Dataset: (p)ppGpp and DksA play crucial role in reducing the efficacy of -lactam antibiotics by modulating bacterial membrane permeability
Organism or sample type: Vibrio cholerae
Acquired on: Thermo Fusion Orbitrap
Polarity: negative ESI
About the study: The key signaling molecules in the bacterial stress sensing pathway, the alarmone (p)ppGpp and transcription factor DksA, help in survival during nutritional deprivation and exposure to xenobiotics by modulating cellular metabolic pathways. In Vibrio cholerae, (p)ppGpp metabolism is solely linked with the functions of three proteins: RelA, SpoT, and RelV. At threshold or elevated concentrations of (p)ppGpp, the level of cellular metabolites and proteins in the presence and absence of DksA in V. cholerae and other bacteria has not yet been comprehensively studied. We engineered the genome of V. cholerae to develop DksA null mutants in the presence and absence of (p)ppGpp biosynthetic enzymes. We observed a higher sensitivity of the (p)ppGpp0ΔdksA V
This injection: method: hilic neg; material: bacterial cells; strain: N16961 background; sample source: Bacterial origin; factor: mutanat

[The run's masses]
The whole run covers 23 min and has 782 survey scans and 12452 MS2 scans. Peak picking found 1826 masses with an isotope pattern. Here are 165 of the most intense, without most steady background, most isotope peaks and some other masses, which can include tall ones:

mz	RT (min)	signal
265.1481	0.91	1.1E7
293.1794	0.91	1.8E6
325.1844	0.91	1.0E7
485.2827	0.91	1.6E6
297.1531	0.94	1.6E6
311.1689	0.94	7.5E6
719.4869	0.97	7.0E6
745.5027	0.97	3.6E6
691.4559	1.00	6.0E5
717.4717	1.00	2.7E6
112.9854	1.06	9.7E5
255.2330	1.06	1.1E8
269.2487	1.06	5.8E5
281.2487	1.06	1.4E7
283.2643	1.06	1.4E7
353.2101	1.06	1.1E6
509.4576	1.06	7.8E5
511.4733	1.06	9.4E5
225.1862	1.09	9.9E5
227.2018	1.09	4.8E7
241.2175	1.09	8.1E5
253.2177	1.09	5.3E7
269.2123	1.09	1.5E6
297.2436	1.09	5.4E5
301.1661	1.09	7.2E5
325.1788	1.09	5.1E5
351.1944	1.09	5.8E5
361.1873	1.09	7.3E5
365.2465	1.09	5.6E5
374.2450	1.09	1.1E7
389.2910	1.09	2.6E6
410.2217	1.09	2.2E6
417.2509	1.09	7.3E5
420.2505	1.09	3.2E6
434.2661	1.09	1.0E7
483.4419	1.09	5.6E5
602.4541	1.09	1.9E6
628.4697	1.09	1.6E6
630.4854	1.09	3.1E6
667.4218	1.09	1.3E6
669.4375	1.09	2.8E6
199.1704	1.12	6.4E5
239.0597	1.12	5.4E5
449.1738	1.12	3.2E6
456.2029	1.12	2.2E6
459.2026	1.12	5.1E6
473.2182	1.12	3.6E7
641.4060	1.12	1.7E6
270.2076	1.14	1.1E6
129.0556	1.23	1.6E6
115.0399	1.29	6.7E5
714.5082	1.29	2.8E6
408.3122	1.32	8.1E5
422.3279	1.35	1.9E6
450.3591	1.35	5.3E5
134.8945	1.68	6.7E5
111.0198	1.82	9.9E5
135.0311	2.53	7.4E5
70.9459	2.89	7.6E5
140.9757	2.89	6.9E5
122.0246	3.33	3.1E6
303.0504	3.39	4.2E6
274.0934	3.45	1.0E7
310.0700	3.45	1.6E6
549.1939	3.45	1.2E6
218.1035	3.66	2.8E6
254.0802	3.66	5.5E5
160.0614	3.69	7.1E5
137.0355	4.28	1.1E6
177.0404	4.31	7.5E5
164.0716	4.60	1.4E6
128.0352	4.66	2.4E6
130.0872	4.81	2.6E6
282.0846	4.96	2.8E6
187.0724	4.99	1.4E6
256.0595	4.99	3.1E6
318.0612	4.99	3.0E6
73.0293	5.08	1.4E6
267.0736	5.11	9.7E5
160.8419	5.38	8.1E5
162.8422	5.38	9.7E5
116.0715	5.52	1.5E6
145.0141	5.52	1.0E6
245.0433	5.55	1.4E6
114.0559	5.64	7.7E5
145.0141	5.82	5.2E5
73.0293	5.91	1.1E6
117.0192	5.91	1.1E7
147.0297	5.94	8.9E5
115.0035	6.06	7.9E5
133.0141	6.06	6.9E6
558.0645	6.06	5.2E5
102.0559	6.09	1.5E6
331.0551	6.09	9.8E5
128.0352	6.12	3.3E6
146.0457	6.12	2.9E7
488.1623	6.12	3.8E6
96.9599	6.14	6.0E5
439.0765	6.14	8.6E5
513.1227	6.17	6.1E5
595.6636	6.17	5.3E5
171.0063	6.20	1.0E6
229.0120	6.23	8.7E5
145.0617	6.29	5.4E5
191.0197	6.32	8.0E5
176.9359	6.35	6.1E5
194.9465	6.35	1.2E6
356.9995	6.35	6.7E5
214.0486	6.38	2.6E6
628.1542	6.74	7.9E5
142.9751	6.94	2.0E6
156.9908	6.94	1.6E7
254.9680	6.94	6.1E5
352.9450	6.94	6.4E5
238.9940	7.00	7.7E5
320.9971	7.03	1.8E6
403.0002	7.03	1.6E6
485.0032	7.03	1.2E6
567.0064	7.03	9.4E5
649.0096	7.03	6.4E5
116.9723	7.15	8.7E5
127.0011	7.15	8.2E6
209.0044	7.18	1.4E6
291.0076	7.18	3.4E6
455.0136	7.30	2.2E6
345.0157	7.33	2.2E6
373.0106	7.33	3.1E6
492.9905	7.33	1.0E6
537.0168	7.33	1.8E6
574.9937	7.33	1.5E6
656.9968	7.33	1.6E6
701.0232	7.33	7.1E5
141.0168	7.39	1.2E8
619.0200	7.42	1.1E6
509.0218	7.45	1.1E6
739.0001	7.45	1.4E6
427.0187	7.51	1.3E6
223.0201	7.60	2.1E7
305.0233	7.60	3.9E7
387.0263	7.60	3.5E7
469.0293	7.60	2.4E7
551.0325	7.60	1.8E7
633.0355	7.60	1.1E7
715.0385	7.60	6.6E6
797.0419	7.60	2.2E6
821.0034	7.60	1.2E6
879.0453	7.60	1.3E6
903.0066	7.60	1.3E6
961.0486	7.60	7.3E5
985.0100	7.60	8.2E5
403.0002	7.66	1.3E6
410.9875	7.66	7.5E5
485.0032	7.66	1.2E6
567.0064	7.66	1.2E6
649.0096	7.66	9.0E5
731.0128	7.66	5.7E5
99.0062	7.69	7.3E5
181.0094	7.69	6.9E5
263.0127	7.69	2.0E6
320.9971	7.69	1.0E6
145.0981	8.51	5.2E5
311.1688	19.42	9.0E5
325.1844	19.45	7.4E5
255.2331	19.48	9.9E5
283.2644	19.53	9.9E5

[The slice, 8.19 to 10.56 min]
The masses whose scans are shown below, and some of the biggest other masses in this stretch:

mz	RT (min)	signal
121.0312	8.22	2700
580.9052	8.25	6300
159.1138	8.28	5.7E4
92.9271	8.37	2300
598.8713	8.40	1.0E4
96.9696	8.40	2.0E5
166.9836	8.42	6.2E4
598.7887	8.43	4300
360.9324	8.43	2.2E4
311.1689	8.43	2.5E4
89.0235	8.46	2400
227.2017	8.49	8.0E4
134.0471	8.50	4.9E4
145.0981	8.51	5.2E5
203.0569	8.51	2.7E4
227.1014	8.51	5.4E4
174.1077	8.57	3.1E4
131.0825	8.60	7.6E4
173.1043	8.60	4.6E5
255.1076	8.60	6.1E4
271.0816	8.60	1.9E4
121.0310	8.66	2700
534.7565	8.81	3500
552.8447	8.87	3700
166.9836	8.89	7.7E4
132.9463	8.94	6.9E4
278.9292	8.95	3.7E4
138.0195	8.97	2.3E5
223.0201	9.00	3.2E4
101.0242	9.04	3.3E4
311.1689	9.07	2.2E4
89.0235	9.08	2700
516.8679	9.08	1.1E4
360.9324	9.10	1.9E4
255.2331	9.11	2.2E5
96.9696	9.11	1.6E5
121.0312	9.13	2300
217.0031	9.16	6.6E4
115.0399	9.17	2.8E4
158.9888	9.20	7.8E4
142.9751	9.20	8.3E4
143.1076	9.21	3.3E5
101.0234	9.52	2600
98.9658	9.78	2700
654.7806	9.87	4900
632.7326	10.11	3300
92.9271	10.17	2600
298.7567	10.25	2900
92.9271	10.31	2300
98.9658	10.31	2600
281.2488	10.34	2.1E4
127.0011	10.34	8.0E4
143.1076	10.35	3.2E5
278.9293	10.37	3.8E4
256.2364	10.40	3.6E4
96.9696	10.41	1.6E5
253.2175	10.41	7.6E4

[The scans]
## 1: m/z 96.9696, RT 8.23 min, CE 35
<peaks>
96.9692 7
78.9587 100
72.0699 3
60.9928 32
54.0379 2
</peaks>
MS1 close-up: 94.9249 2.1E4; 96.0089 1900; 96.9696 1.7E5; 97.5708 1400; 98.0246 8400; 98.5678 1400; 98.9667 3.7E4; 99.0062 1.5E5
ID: The ion is H2O4P-. Possibly formed in the source. Estimated probability 0.96.
Peaks: 78.9587 O3P- (H2O lost); 96.9692 H2O4P- (precursor)

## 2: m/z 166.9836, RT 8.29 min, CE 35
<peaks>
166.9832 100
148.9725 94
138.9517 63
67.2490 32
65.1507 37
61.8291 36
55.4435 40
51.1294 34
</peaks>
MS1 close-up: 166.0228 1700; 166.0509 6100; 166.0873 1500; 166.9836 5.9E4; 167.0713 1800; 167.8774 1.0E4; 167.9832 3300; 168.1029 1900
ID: Likely inorganic or metal-containing ion. This scan alone may not settle the call. Estimated probability 0.78.

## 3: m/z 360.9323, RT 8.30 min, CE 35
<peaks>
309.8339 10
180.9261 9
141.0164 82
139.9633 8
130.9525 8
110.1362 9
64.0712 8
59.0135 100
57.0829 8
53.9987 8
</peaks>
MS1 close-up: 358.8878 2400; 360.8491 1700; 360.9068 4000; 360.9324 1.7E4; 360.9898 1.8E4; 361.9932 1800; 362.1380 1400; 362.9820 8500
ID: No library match. Ranked ion formulas (unconfirmed): C13H5BrF3O4-, score 0.12. The spectrum may be mixed.

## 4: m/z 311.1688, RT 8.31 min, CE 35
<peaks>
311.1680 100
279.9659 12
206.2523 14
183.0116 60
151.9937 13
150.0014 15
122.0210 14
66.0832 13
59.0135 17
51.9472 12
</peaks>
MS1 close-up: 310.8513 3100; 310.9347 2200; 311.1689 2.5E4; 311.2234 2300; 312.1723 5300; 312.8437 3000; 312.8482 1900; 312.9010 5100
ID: Ion formula probably C17H27O3S-. This scan alone may not settle the call.

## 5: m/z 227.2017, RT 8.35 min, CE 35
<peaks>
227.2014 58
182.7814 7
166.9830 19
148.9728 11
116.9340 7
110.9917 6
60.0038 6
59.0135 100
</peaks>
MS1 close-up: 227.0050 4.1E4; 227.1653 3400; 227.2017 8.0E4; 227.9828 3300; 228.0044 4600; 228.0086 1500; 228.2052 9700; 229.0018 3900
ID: Ion C14H27O2-, likely [M-H]- of C14H28O2; structure open. Estimated probability 0.93. Class: Fatty Acyls.
Peaks: 59.0135 C2H3O2-; 227.2014 C14H27O2- (precursor)
Ranked candidates for C14H28O2 [M-H]-: 0.11 Dodecyl acetate, CCCCCCCCCCCCOC(C)=O; 0.10 Myristic acid, CCCCCCCCCCCCCC(=O)O; 0.79 something else

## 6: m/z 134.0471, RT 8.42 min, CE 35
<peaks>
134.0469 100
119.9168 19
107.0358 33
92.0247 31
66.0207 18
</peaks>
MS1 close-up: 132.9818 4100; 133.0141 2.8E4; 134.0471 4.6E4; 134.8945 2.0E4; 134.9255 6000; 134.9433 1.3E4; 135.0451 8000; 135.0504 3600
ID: The ion is C5H4N5-. Estimated probability 1.00.
Peaks: 92.0247 C4H2N3- (CH2N2 lost); 107.0358 C4H3N4- (HCN lost); 134.0469 C5H4N5- (precursor)

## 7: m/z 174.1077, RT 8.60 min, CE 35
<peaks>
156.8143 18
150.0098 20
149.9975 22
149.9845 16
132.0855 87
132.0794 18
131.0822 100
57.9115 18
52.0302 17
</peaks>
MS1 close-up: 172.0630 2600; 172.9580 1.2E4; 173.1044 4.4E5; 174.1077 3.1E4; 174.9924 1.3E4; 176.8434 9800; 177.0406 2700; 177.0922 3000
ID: Ion formula probably C6H13N4O2-. The selected precursor is its M+1 isotope peak.

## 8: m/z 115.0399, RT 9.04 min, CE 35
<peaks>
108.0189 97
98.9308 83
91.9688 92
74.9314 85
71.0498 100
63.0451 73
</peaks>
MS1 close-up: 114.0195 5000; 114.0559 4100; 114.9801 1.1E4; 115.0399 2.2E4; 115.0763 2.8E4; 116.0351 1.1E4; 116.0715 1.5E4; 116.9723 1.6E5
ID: The ion is C5H7O3-. This scan alone may not settle the call. Some main peaks are unassigned, so the spectrum may be mixed. The spectrum may be mixed.

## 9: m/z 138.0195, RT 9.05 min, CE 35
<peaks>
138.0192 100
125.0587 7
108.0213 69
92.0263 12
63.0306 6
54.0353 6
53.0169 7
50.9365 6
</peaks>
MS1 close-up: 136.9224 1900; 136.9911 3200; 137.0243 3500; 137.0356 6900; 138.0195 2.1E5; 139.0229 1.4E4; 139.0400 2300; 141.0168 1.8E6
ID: [M-H]- of C6H5NO3; best candidate, uncertain: 4-Nitrophenol, O=[N+]([O-])c1ccc(O)cc1.

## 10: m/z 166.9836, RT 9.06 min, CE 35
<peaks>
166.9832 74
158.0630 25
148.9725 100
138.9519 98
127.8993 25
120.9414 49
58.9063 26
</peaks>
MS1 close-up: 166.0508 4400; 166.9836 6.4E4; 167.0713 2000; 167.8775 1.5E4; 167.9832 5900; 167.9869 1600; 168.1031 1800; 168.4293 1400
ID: Likely inorganic or metal-containing ion. This scan alone may not settle the call. Estimated probability 0.78.

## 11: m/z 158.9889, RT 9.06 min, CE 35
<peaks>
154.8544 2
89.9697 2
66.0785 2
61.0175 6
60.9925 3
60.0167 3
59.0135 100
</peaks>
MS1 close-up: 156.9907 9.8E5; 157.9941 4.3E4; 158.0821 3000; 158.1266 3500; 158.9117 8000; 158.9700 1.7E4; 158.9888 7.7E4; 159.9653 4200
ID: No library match. Ranked ion formulas (unconfirmed): C3H8ClO3S-, score 0.13.

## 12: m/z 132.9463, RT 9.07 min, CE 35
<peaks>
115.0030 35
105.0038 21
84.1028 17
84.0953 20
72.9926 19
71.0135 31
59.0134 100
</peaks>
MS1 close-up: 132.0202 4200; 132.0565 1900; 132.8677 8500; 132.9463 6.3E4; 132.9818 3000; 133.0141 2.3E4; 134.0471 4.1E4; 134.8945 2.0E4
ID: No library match. Formula: undetermined.

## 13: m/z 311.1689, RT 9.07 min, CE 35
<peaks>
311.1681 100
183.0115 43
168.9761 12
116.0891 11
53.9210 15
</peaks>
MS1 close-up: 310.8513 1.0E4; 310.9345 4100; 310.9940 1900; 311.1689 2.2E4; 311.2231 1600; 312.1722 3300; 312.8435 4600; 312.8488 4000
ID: Ion formula probably C17H27O3S-. This scan alone may not settle the call. Estimated probability 0.78.
Peaks: 183.0115 C8H7O3S-; 311.1681 C17H27O3S- (precursor)

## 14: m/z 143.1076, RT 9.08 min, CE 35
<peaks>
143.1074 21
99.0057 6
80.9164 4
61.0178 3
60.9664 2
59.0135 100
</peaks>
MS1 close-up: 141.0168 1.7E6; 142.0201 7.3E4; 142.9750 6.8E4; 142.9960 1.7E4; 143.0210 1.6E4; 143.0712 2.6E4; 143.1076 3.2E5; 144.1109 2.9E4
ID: Ion C8H15O2-, likely [M-H]- of C8H16O2; structure open. Estimated probability 0.79.
Peaks: 59.0135 C2H3O2- (C6H12 lost); 143.1074 C8H15O2- (precursor)
Ranked candidates for C8H16O2 [M-H]-: 0.33 octanoate, CCCCCCCC(=O)O; 0.04 Hexyl acetate, CCCCCCOC(C)=O; 0.63 something else

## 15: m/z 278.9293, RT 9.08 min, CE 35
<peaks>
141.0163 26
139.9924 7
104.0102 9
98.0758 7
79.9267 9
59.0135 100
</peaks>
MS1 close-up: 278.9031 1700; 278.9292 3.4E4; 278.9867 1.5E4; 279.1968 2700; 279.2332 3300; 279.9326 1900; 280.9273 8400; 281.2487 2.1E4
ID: Probably not a sample metabolite as such: salt cluster ion, C4H6O8ClNaK-. This scan alone may not settle the call. Estimated probability 0.94.

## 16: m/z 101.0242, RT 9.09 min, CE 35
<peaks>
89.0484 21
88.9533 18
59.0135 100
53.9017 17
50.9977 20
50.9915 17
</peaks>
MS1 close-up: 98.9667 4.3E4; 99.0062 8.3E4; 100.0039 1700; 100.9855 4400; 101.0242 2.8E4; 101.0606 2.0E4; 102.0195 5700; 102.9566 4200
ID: The ion is C4H5O3-. This scan alone may not settle the call. Estimated probability 0.97.
Peaks: 59.0135 C2H3O2- (C2H2O lost)

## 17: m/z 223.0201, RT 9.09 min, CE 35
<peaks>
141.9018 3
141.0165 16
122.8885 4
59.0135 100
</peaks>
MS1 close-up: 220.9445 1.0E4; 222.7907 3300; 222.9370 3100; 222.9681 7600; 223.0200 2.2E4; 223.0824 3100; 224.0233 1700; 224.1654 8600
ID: Probably not a sample metabolite as such: salt cluster ion, C6H9O6Na2-. This scan alone may not settle the call. Estimated probability 0.95.

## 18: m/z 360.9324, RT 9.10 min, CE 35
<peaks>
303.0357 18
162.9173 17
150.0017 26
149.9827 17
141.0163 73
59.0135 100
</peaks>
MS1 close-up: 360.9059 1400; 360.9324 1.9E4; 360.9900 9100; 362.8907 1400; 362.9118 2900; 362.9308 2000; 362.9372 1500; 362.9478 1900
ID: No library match. Ranked ion formulas (unconfirmed): C13H5BrF3O4-, score 0.17.

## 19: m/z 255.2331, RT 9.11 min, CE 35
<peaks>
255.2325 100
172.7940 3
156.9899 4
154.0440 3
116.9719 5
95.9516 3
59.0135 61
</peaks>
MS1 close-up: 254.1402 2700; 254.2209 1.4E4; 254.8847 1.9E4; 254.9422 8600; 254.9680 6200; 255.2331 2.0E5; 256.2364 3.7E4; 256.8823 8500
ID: Ion C16H31O2-, likely [M-H]- of C16H32O2; structure open. Estimated probability 0.79.
Peaks: 59.0135 C2H3O2-; 255.2325 C16H31O2- (precursor)
Ranked candidates for C16H32O2 [M-H]-: 0.35 Palmitic acid, CCCCCCCCCCCCCCCC(=O)O; 0.11 Tetradecyl acetate, CCCCCCCCCCCCCCOC(C)=O; 0.54 something else

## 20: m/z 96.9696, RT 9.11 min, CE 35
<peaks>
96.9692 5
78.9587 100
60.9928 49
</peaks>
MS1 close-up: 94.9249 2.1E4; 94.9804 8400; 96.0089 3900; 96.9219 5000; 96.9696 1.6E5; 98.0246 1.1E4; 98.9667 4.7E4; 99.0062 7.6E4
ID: Ion CH2ClO3-, likely [M-H]- of CH3ClO3; structure open. This scan alone may not settle the call. Estimated probability 0.79.
Peaks: 60.9928 CHO3- (HCl lost); 78.9587 CClO2- (H2O lost); 96.9692 CH2ClO3- (precursor)
Ranked candidates: 0.34 chloromethanetriol, OC(O)(O)Cl as [M-H]-; 0.07 Carbonic acid, O=C(O)O as [M+Cl]-; 0.59 something else

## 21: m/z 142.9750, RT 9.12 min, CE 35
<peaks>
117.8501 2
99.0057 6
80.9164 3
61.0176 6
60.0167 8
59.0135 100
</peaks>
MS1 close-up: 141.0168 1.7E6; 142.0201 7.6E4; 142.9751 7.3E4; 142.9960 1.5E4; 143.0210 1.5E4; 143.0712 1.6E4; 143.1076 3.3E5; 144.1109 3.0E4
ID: Ion formula probably C2H4ClO5-. Another ion of the same compound would help confirm this. Estimated probability 0.54. The spectrum may be mixed.

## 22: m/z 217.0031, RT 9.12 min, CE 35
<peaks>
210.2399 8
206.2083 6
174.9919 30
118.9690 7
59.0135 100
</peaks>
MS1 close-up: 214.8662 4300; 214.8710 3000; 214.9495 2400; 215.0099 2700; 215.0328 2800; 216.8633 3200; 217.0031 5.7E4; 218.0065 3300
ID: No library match. Ranked ion formulas (unconfirmed): C4H11O6P2-, score 0.12. Mass differences fit C2H2O to 174.9919.

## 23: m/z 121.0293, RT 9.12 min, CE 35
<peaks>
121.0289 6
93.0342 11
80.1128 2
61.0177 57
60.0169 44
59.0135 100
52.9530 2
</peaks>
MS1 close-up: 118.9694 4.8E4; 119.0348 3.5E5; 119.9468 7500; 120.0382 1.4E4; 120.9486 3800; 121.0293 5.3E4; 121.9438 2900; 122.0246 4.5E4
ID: Ion C7H5O2-, likely [M-H]- of C7H6O2; structure open.

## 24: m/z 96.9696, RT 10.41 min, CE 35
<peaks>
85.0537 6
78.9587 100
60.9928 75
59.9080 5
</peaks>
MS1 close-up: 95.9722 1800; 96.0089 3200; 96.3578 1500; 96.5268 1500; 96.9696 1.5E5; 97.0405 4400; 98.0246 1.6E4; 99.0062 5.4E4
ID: Ion CH2ClO3-, likely [M-H]- of CH3ClO3; structure open. This scan alone may not settle the call. Estimated probability 0.81.
Peaks: 60.9928 CHO3- (HCl lost); 78.9587 CClO2- (H2O lost)
Ranked candidates: 0.25 chloromethanetriol, OC(O)(O)Cl as [M-H]-; 0.04 Carbonic acid, O=C(O)O as [M+Cl]-; 0.71 something else

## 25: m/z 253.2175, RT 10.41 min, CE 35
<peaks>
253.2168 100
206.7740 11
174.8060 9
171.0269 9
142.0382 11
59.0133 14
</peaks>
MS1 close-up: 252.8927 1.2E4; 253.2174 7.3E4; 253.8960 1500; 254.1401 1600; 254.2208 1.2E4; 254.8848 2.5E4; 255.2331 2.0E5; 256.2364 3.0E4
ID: Ion formula probably C16H29O2-.

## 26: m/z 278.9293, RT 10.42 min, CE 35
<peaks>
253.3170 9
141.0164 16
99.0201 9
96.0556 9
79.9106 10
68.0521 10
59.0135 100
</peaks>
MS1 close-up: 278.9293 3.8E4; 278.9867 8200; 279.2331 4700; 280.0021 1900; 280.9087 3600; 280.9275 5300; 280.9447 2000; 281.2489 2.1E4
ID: Probably not a sample metabolite as such: salt cluster ion, C4H6O8ClNaK-. Estimated probability 0.96.

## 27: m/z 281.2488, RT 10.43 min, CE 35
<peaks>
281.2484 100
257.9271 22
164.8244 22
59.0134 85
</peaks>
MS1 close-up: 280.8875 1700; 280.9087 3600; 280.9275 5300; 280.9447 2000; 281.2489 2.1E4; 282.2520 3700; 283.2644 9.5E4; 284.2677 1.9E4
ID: Ion C18H33O2-, likely [M-H]- of C18H34O2; structure open. Estimated probability 0.71.
Peaks: 59.0134 C2H3O2-; 281.2484 C18H33O2- (precursor)
Ranked candidates for C18H34O2 [M-H]-: 0.08 11E-Hexadecenyl acetate, CCCCC=CCCCCCCCCCCOC(C)=O; 0.04 7-Hexadecenyl acetate, CCCCCCCCC=CCCCCCCOC(C)=O; 0.88 something else

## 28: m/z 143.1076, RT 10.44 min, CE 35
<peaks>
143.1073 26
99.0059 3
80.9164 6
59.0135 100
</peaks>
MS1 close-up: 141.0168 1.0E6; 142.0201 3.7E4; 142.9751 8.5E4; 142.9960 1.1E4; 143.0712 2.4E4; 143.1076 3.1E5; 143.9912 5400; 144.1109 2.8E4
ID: Ion C8H15O2-, likely [M-H]- of C8H16O2; structure open. Estimated probability 0.79.
Peaks: 59.0135 C2H3O2- (C6H12 lost); 143.1073 C8H15O2- (precursor)
Ranked candidates for C8H16O2 [M-H]-: 0.33 octanoate, CCCCCCCC(=O)O; 0.04 Hexyl acetate, CCCCCCOC(C)=O; 0.63 something else

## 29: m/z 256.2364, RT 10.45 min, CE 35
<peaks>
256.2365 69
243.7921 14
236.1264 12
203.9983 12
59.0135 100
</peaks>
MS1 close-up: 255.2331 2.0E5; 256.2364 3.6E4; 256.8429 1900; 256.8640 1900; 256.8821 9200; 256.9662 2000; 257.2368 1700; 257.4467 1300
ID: Ion C16H31O2-, likely [M-H]- of C16H32O2; structure open. The selected precursor is its M+1 isotope peak. Estimated probability 0.74.

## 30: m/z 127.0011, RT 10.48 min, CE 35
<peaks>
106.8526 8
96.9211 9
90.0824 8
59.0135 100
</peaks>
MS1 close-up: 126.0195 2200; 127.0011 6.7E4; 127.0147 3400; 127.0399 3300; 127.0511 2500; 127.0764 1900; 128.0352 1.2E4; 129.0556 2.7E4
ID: Ion C3H4NaO4-, likely [M+Na-2H]- of C3H6O4; structure open. Another ion of the same compound would help confirm this. Estimated probability 0.70.
Peaks: 59.0135 C2H3O2- (CHNaO2 lost)

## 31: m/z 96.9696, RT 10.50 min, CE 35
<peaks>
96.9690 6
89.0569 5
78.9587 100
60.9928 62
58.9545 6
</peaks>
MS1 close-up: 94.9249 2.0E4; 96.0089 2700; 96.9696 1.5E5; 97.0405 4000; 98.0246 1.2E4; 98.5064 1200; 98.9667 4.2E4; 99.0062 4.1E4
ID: Ion CH2ClO3-, likely [M-H]- of CH3ClO3; structure open. This scan alone may not settle the call. Estimated probability 0.81.
Peaks: 60.9928 CHO3- (HCl lost); 78.9587 CClO2- (H2O lost); 96.9690 CH2ClO3- (precursor)
Ranked candidates: 0.25 chloromethanetriol, OC(O)(O)Cl as [M-H]-; 0.04 Carbonic acid, O=C(O)O as [M+Cl]-; 0.71 something else

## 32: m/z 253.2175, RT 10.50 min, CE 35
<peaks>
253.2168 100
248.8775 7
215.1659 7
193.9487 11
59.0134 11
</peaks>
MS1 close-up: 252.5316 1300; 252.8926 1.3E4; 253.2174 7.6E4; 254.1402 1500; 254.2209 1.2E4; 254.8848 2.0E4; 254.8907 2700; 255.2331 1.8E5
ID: Ion formula probably C16H29O2-.

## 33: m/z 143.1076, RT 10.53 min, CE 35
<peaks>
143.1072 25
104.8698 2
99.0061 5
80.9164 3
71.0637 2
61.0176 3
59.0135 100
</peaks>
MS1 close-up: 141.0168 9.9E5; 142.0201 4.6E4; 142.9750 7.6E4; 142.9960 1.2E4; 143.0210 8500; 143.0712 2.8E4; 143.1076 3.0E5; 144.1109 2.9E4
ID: Ion C8H15O2-, likely [M-H]- of C8H16O2; structure open. Estimated probability 0.79.
Peaks: 59.0135 C2H3O2- (C6H12 lost); 143.1072 C8H15O2- (precursor)
Ranked candidates for C8H16O2 [M-H]-: 0.33 octanoate, CCCCCCCC(=O)O; 0.04 Hexyl acetate, CCCCCCOC(C)=O; 0.63 something else

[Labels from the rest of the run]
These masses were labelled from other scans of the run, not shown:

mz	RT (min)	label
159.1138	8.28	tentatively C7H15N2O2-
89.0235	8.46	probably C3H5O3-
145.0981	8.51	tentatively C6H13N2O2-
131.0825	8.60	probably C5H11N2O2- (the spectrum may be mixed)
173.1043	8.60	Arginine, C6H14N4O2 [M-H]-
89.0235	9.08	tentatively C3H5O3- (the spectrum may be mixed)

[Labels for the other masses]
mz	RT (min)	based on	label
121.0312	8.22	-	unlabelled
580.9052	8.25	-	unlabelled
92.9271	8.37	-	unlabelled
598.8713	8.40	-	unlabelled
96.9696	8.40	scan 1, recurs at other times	probably H2O4P- (perhaps background, or a peak's tail)
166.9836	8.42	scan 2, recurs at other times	probably an inorganic or metal-containing ion (perhaps background, or a peak's tail)
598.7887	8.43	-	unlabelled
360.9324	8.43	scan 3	unlabelled
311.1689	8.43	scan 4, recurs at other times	tentatively C17H27O3S- (perhaps background, or a peak's tail)
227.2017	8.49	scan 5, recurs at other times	probably C14H28O2 [M-H]- (perhaps background, or a peak's tail)
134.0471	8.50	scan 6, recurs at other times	C5H4N5- (perhaps background, or a peak's tail)
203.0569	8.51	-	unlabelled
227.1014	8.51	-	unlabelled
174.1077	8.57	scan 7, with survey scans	probably an isotope peak of 173.1043
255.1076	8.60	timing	probably [M-H+CH3COONa]- of the molecule that gives 173.1043 (Arginine)
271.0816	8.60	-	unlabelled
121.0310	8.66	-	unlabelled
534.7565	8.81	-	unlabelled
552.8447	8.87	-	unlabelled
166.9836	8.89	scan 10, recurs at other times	probably an inorganic or metal-containing ion (perhaps background, or a peak's tail)
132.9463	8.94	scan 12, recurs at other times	unlabelled (perhaps background, or a peak's tail)
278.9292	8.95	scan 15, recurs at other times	probably a salt cluster ion (perhaps background, or a peak's tail)
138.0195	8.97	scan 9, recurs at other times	tentatively 4-Nitrophenol, C6H5NO3 [M-H]-, usually a lab contaminant (perhaps background, or a peak's tail)
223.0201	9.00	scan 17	probably a salt cluster ion
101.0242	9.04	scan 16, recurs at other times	probably C4H5O3- (perhaps background, or a peak's tail)
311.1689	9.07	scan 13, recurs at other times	tentatively C17H27O3S- (perhaps background, or a peak's tail)
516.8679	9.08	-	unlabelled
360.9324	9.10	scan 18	unlabelled
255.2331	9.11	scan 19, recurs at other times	probably C16H32O2 [M-H]- (perhaps background, or a peak's tail)
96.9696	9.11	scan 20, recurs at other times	probably CH3ClO3 [M-H]- (perhaps background, or a peak's tail)
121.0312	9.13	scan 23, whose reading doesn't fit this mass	unlabelled
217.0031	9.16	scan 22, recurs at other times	unlabelled (perhaps background, or a peak's tail)
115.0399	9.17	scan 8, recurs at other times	probably C5H7O3- (the spectrum may be mixed) (perhaps background, or a peak's tail)
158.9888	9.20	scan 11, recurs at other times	unlabelled (perhaps background, or a peak's tail)
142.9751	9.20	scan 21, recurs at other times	tentatively C2H4ClO5- (the spectrum may be mixed) (perhaps background, or a peak's tail)
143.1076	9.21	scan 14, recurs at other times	probably C8H16O2 [M-H]- (perhaps background, or a peak's tail)
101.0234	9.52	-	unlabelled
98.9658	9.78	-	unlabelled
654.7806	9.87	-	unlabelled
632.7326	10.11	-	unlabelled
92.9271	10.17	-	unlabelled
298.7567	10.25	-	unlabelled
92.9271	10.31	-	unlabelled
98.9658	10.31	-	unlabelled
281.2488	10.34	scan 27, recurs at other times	probably C18H34O2 [M-H]- (perhaps background, or a peak's tail)
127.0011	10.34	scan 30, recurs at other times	probably C3H6O4 [M+Na-2H]- (perhaps background, or a peak's tail)
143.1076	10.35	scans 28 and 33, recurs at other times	probably C8H16O2 [M-H]- (perhaps background, or a peak's tail)
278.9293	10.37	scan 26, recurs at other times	probably a salt cluster ion (perhaps background, or a peak's tail)
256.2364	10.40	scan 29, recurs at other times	perhaps an isotope peak of C16H31O2- (perhaps background, or a peak's tail)
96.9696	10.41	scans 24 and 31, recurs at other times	probably CH3ClO3 [M-H]- (perhaps background, or a peak's tail)
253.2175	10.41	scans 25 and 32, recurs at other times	tentatively C16H29O2- (perhaps background, or a peak's tail)

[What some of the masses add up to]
- At 8.60 min, 2 masses probably come from one molecule, Arginine (C6H14N4O2): 173.1043 [M-H]- and 255.1076 [M-H+CH3COONa]-.